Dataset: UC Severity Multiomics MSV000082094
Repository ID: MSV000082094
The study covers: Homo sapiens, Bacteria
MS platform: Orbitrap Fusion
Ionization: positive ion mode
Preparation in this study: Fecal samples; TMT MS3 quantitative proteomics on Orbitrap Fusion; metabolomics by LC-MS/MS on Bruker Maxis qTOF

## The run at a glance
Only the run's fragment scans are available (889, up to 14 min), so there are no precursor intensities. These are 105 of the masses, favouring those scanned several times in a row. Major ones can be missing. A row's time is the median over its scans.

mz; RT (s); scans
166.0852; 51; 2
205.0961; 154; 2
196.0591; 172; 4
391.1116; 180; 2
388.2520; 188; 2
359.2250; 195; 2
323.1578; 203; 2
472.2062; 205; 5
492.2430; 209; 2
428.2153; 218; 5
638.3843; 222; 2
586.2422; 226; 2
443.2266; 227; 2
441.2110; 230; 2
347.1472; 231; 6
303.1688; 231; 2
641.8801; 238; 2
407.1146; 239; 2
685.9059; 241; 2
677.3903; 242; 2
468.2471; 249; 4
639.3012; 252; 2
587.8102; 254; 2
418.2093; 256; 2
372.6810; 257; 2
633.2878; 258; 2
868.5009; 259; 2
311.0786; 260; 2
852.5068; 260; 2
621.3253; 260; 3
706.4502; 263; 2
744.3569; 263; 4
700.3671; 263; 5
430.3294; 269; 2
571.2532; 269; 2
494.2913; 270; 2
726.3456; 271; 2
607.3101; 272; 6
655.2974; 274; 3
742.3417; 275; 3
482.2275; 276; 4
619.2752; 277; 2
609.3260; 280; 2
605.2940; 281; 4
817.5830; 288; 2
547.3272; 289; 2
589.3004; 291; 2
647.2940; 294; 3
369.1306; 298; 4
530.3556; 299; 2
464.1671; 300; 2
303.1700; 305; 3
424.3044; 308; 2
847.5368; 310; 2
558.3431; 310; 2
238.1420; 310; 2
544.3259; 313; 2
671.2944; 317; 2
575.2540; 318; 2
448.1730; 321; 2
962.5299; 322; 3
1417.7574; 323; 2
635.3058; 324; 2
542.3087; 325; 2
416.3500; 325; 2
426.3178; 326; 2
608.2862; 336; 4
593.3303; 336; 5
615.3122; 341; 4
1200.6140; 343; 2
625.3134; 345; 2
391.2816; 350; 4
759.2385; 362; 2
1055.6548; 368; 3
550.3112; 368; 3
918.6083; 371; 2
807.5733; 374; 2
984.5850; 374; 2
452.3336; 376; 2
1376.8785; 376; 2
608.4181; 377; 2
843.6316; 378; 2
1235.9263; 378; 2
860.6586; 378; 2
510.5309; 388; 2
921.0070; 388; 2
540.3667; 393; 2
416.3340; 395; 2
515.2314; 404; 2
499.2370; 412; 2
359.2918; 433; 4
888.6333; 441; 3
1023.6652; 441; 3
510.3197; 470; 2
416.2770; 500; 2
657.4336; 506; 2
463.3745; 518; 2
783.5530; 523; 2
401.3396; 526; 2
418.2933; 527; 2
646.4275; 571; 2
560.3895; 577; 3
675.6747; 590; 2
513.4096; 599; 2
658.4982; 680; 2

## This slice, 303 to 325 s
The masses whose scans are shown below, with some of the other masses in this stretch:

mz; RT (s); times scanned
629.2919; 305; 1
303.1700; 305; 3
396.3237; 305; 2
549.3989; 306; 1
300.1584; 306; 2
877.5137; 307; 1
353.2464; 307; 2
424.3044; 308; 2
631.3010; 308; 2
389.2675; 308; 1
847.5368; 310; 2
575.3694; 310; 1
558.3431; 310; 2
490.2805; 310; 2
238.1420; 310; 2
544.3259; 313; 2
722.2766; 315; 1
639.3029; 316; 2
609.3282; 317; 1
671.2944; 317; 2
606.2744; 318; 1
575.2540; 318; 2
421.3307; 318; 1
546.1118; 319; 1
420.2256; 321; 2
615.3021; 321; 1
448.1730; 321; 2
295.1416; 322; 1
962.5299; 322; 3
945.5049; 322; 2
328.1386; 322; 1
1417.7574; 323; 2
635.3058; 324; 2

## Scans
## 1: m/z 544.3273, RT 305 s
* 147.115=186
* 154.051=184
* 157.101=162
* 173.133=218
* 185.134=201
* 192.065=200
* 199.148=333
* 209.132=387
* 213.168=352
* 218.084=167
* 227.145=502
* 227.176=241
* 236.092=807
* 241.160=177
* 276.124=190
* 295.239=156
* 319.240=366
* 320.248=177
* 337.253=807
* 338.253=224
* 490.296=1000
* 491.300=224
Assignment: C31H46NO7+; most likely C31H45NO7 as [M+H]+. No structure assigned. (p = 0.96).
Possible structures for C31H45NO7 [M+H]+ (probability):
  CC(CCC(=O)Nc1ccc(O)c(C(=O)O)c1)C1CCC2C3C(O)CC4CC(O)CCC4(C)C3CC(O)C12C (in silico), p=0.19
  other, p=0.81
Assigned peaks:
  490.296: C31H40NO4+ loss of 3 H2O
  338.253: C16H36NO6+
  337.253: C24H33O+
  319.240: C24H31+
  295.239: C22H31+
  276.124: C15H18NO4+
  241.160: C17H21O+
  236.092: C12H14NO4+
  209.132: C16H17+
  199.148: C15H19+
  192.065: C10H10NO3+
  173.133: C13H17+
  157.101: C12H13+
  154.051: C7H8NO3+

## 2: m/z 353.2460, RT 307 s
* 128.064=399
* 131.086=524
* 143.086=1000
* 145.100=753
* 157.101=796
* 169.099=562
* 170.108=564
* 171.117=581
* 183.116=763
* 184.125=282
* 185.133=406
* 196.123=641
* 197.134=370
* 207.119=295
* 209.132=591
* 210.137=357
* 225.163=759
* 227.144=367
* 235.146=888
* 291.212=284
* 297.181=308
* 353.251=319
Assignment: Ion formula C24H33O2+; adduct and structure open. May be an in-source fragment. (p = 1.00).
Assigned peaks:
  353.251: precursor
  291.212: C22H27+ loss of C2H6O2
  235.146: C18H19+ loss of C6H14O2
  227.144: C16H19O+ loss of C8H14O
  225.163: C17H21+ loss of C7H12O2
  209.132: C16H17+ loss of C8H16O2
  185.133: C14H17+ loss of C10H16O2
  183.116: C14H15+ loss of C10H18O2
  171.117: C13H15+ loss of C11H18O2
  169.099: C13H13+ loss of C11H20O2
  157.101: C12H13+ loss of C12H20O2
  145.100: C11H13+
  143.086: C11H11+
  131.086: C10H11+

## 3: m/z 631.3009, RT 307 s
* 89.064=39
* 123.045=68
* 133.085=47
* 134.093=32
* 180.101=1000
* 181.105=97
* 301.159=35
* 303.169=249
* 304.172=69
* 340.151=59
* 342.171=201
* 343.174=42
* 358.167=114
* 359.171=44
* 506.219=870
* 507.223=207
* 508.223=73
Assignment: Ion formula probably C36H43N2O8+. (p = 0.60).
Assigned peaks:
  506.219: C29H32NO7+ loss of C7H11NO
  303.169: C17H23N2O3+
  180.101: C10H14NO2+
  123.045: C7H7O2+

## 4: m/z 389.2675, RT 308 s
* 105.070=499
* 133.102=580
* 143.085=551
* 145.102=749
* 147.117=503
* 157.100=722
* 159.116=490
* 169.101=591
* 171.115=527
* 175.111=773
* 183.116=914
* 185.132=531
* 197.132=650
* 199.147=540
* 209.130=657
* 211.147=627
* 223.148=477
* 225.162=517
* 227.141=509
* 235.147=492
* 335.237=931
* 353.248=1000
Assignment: Ion formula C24H37O4+; adduct and structure open. (p = 1.00).
Assigned peaks:
  353.248: C24H33O2+ loss of 2 H2O
  335.237: C24H31O+ loss of 3 H2O
  227.141: C16H19O+ loss of C8H18O3
  225.162: C17H21+ loss of C7H16O4
  211.147: C16H19+ loss of C8H18O4
  209.130: C16H17+
  199.147: C15H19+ loss of C9H18O4
  197.132: C15H17+ loss of C9H20O4
  185.132: C14H17+
  183.116: C14H15+
  175.111: C12H15O+
  171.115: C13H15+
  169.101: C13H13+
  159.116: C12H15+
  157.100: C12H13+
  147.117: C11H15+
  145.102: C11H13+
  143.085: C11H11+
  105.070: C8H9+

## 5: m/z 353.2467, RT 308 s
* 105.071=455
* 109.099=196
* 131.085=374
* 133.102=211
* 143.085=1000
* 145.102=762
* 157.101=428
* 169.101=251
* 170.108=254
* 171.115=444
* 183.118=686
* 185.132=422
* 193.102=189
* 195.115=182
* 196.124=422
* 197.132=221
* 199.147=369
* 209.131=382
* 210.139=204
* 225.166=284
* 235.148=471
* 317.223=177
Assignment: Ion formula C24H33O2+; adduct and structure open. (p = 1.00). Likely class: Steroids and steroid derivatives. May be an in-source fragment.
Assigned peaks:
  317.223: C24H29+ loss of 2 H2O
  235.148: C18H19+ loss of C6H14O2
  209.131: C16H17+ loss of C8H16O2
  199.147: C15H19+ loss of C9H14O2
  197.132: C15H17+ loss of C9H16O2
  195.115: C15H15+ loss of C9H18O2
  193.102: C15H13+ loss of C9H20O2
  185.132: C14H17+ loss of C10H16O2
  183.118: C14H15+ loss of C10H18O2
  171.115: C13H15+ loss of C11H18O2
  169.101: C13H13+ loss of C11H20O2
  157.101: C12H13+ loss of C12H20O2
  145.102: C11H13+
  143.085: C11H11+
  133.102: C10H13+
  131.085: C10H11+
  105.071: C8H9+

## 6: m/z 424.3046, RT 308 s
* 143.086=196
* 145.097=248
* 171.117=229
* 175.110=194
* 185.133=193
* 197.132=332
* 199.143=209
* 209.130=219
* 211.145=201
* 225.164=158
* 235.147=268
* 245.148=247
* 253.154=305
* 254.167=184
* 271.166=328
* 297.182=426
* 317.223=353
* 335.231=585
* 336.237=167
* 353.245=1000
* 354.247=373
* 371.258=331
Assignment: [M+NH4]+ of C24H38O5; a weak lead is 7-Ketodeoxycholic acid, CC(CCC(=O)O)C1CCC2C3C(=O)CC4CC(O)CCC4(C)C3CC(O)C12C or something close to it. Much of the strong signal is not assigned to this ion.

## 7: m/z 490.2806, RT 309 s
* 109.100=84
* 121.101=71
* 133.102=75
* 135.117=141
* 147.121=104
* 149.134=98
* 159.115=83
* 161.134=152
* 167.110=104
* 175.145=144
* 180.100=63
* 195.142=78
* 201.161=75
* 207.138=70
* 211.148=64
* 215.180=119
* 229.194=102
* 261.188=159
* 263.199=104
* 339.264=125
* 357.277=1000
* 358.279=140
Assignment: C24H44NO7S+; most likely C24H40O7S as [M+NH4]+. No structure assigned. Much of the strong signal is not assigned to this ion.

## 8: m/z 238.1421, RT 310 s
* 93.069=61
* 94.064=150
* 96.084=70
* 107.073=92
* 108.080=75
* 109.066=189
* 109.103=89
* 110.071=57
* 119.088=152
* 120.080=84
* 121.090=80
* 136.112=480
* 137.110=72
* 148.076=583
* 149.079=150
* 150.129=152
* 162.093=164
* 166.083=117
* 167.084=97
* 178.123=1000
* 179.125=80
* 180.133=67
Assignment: C13H20NO3+; most likely C13H19NO3 as [M+H]+. No structure assigned. A better scan would help confirm this. (p = 0.88).
Assigned peaks:
  178.123: C11H16NO+ loss of C2H4O2
  167.084: C13H11+
  150.129: C10H16N+ loss of C3H4O3
  148.076: C9H10NO+ loss of C4H10O2
  136.112: C9H14N+ loss of C4H6O3
  120.080: C8H10N+ loss of C5H10O3
  109.066: C7H9O+ loss of C6H11NO2
  108.080: C7H10N+ loss of C6H10O3
  94.064: C6H8N+ loss of C7H12O3
  93.069: C7H9+ loss of C6H11NO3

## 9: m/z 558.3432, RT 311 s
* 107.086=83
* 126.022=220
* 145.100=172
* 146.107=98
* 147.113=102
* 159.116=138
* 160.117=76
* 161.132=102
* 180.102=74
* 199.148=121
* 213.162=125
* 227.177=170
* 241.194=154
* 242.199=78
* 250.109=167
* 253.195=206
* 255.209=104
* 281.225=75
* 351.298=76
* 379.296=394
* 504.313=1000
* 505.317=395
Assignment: [M+H]+ of C29H51NO7S; a weak lead is CC(CCCC(C)C1CCC2C3C(O)CC4CC(O)CCC4(C)C3CC(O)C12C)C(=O)NCCS(=O)(=O)O or something close to it. (p = 0.50). Likely class: Steroids and steroid derivatives.
Possible structures for C29H51NO7S [M+H]+ (probability):
  CC(CCCC(C)C1CCC2C3C(O)CC4CC(O)CCC4(C)C3CC(O)C12C)C(=O)NCCS(=O)(=O)O, p=0.40
  CC(CCCC(C)C1CCC2C3C(O)CC4CC(O)CC(O)C4(C)C3CCC12C)C(=O)NCCS(=O)(=O)O, p=0.06
  other, p=0.54
Assigned peaks:
  504.313: C29H46NO4S+ loss of 3 H2O
  379.296: C27H39O+
  281.225: C21H29+
  255.209: C19H27+
  253.195: C19H25+
  250.109: C10H20NO4S+
  241.194: C18H25+
  227.177: C17H23+
  213.162: C16H21+
  199.148: C15H19+
  180.102: C10H14NO2+
  161.132: C12H17+
  159.116: C12H15+
  145.100: C11H13+
  126.022: C2H8NO3S+
  107.086: C8H11+

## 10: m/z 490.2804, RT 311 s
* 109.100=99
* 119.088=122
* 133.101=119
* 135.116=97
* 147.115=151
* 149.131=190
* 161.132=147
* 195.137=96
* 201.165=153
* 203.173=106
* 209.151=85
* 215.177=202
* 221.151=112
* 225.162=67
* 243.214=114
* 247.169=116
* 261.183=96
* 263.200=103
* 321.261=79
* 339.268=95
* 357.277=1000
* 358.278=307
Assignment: Ion formula C24H44NO7S+; adduct and structure open. (p = 0.90). Likely class: Steroids and steroid derivatives.
Assigned peaks:
  339.268: C21H39OS+ loss of C3H5NO6
  263.200: C17H27O2+
  261.183: C17H25O2+
  247.169: C16H23O2+
  243.214: C15H31S+
  225.162: C17H21+
  221.151: C14H21O2+
  215.177: C16H23+
  209.151: C13H21O2+
  195.137: C12H19O2+
  161.132: C12H17+
  149.131: C11H17+
  147.115: C11H15+
  135.116: C10H15+
  133.101: C10H13+
  119.088: C6H15S+
  109.100: C8H13+

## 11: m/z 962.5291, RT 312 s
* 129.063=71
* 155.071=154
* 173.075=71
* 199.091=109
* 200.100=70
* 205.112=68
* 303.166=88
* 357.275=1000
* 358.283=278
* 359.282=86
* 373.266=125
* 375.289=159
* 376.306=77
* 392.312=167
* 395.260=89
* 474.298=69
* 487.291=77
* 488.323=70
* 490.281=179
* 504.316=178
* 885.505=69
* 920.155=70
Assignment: Likely CC(CCC(=O)O)C1CCC2C3CCC4CC(OS(=O)(=O)O)CCC4(C)C3CC(O)C12C or a close isomer (C24H40O7S, [2M+NH4]+). (p = 0.77). Likely class: Steroids and steroid derivatives. Another ion of the same compound would help confirm this.
Assigned peaks:
  357.275: C24H37O2+
  155.071: C8H11O3+

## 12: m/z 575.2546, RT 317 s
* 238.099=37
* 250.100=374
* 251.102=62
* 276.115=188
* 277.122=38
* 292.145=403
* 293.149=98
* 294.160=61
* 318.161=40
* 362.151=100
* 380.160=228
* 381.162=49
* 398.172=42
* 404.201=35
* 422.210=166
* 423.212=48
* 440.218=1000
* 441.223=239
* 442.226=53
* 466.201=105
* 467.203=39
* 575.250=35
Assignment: [M+H]+ of C33H35FN2O6. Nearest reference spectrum para-Hydroxyatorvastatin, CC(C)c1c(C(=O)Nc2ccc(O)cc2)c(-c2ccccc2)c(-c2ccc(F)cc2)n1CCC(O)CC(O)CC(=O)O; the fit is partial, so an isomer is as likely. Alternative with the same formula: ortho-Hydroxyatorvastatin (CC(C)c1c(C(=O)Nc2ccccc2O)c(-c2ccccc2)c(-c2ccc(F)cc2)n1CCC(O)CC(O)CC(=O)O).
Assigned peaks:
  575.250: precursor
  250.100: C17H13FN+

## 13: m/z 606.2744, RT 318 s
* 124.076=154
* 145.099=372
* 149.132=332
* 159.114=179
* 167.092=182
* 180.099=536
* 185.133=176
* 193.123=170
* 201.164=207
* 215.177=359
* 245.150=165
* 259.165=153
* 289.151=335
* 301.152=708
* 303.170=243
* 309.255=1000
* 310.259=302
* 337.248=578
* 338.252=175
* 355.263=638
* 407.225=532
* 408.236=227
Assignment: Fragments with one fitting formula: 149.132 C11H17+. No formula scored well. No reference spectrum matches.

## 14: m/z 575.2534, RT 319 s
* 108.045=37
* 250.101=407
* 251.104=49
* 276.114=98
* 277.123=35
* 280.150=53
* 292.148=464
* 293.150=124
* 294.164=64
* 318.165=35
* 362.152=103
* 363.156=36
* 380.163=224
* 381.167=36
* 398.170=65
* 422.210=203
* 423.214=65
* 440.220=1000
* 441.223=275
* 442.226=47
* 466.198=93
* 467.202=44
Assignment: Tentative: para-Hydroxyatorvastatin (C33H35FN2O6, [M+H]+), CC(C)c1c(C(=O)Nc2ccc(O)cc2)c(-c2ccccc2)c(-c2ccc(F)cc2)n1CCC(O)CC(O)CC(=O)O, or a close isomer. The isomer ortho-Hydroxyatorvastatin (CC(C)c1c(C(=O)Nc2ccccc2O)c(-c2ccccc2)c(-c2ccc(F)cc2)n1CCC(O)CC(O)CC(=O)O) fits about as well.
Assigned peaks:
  294.164: C20H21FN+
  292.148: C20H19FN+
  280.150: C19H19FN+
  250.101: C17H13FN+

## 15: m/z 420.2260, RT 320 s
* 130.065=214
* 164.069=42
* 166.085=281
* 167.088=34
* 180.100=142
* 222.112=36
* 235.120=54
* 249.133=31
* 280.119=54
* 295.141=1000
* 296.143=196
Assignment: Ion formula probably C25H30N3O3+. (p = 0.61).
Assigned peaks:
  295.141: C18H19N2O2+ loss of C7H11NO
  180.100: C10H14NO2+
  166.085: C9H12NO2+
  164.069: C9H10NO2+
  130.065: C9H8N+

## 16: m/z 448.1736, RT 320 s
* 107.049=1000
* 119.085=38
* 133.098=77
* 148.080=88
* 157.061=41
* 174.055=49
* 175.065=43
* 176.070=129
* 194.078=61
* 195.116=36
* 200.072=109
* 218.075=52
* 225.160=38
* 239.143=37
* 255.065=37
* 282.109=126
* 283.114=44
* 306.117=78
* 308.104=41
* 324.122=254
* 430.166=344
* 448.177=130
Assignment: Losses from the precursor: H2O to 430.166. Ranked ion formulas (unconfirmed): C18H30N3O8S+ 0.45; C21H31NNaO6S+ 0.17. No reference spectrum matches.

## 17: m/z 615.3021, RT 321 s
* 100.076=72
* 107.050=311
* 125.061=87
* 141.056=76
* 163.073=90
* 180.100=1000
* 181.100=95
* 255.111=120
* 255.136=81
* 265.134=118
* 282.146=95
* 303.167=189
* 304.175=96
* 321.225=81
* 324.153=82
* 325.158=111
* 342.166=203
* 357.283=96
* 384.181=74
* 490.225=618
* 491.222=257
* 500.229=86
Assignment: Fragments with one fitting formula: 125.061 C7H9O2+. No formula scored well. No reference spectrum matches.

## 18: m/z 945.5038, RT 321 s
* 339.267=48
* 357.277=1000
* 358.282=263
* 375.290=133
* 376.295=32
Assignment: Comes out with scan 11, and together they fit one molecule, C24H40O7S, as [2M+NH4]+ there and [2M+H]+ here. That would make the ion C48H81O14S2+.
Assigned peaks:
  357.277: C24H37O2+
  339.267: C24H35O+

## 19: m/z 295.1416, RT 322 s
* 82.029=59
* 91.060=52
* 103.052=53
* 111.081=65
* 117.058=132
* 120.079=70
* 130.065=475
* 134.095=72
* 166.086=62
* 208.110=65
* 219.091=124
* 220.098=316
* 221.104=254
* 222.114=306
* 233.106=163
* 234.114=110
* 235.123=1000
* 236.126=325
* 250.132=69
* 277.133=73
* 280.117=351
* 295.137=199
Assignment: Ion formula C18H19N2O2+; adduct and structure open. (p = 0.99). Likely class: Indoles and derivatives.
Assigned peaks:
  277.133: C18H17N2O+ loss of H2O
  235.123: C16H15N2+ loss of C2H4O2
  233.106: C16H13N2+ loss of C2H6O2
  219.091: C15H11N2+ loss of C3H8O2
  208.110: C15H14N+ loss of C3H5NO2
  166.086: C9H12NO2+ loss of C9H7N
  134.095: C9H12N+ loss of C9H7NO2
  130.065: C9H8N+ loss of C9H11NO2
  111.081: C7H11O+ loss of C11H8N2O
  82.029: C4H4NO+

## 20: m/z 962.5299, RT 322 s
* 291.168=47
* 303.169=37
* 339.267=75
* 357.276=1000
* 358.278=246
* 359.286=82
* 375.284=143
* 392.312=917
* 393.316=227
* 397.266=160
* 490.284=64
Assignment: Ion formula C48H84NO14S2+; adduct and structure open. Another ion of the same compound would help confirm this. (p = 0.93).
Assigned peaks:
  357.276: C24H37O2+
  339.267: C24H35O+

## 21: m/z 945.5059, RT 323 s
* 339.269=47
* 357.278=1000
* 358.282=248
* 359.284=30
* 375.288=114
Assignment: Appears at about the same time as scan 11, and the two masses fit one molecule, C24H40O7S, as [2M+NH4]+ there and [2M+H]+ here. So this ion is probably C48H81O14S2+.
Assigned peaks:
  357.278: C24H37O2+

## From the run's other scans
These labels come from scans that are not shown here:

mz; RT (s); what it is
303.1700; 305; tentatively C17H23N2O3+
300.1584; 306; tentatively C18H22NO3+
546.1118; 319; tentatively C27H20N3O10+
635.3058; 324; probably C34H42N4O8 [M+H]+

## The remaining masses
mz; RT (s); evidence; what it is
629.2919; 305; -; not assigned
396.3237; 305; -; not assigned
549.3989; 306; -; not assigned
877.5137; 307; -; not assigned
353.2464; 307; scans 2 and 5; C24H33O2+
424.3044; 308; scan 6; tentatively 7-Ketodeoxycholic acid or an isomer, C24H38O5 [M+NH4]+ (the spectrum may be mixed)
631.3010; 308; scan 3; tentatively C36H43N2O8+
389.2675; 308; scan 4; C24H37O4+
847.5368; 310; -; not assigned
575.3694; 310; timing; probably [M+NH4]+ of the molecule that gives 558.3431 (C29H51NO7S)
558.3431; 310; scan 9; tentatively CC(CCCC(C)C1CCC2C3C(O)CC4CC(O)CCC4(C)C3CC(O)C12C)C(=O)NCCS(=O)(=O)O or an isomer, C29H51NO7S [M+H]+
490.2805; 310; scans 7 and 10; probably C24H40O7S [M+NH4]+ (the spectrum may be mixed)
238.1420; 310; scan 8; probably C13H19NO3 [M+H]+
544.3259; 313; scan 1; probably C31H45NO7 [M+H]+
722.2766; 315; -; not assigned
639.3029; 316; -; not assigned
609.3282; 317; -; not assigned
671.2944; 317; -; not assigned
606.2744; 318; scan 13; not assigned
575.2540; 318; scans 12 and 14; tentatively para-Hydroxyatorvastatin or an isomer, C33H35FN2O6 [M+H]+
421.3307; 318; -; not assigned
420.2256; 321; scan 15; tentatively C25H30N3O3+
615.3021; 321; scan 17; not assigned
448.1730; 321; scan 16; not assigned
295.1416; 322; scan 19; C18H19N2O2+
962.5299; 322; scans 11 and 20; likely CC(CCC(=O)O)C1CCC2C3CCC4CC(OS(=O)(=O)O)CCC4(C)C3CC(O)C12C or an isomer, C24H40O7S [2M+NH4]+
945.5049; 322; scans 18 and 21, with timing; probably [2M+H]+ of the molecule that gives 962.5299 (C24H40O7S)
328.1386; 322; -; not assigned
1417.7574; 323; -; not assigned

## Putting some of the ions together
- At 310 s, 2 masses probably come from one molecule, tentatively CC(CCCC(C)C1CCC2C3C(O)CC4CC(O)CCC4(C)C3CC(O)C12C)C(=O)NCCS(=O)(=O)O or an isomer (C29H51NO7S): 558.3431 [M+H]+ and 575.3694 [M+NH4]+.
- At 322 s, 2 masses probably come from one molecule, likely CC(CCC(=O)O)C1CCC2C3CCC4CC(OS(=O)(=O)O)CCC4(C)C3CC(O)C12C or an isomer (C24H40O7S): 962.5299 [2M+NH4]+ and 945.5049 [2M+H]+.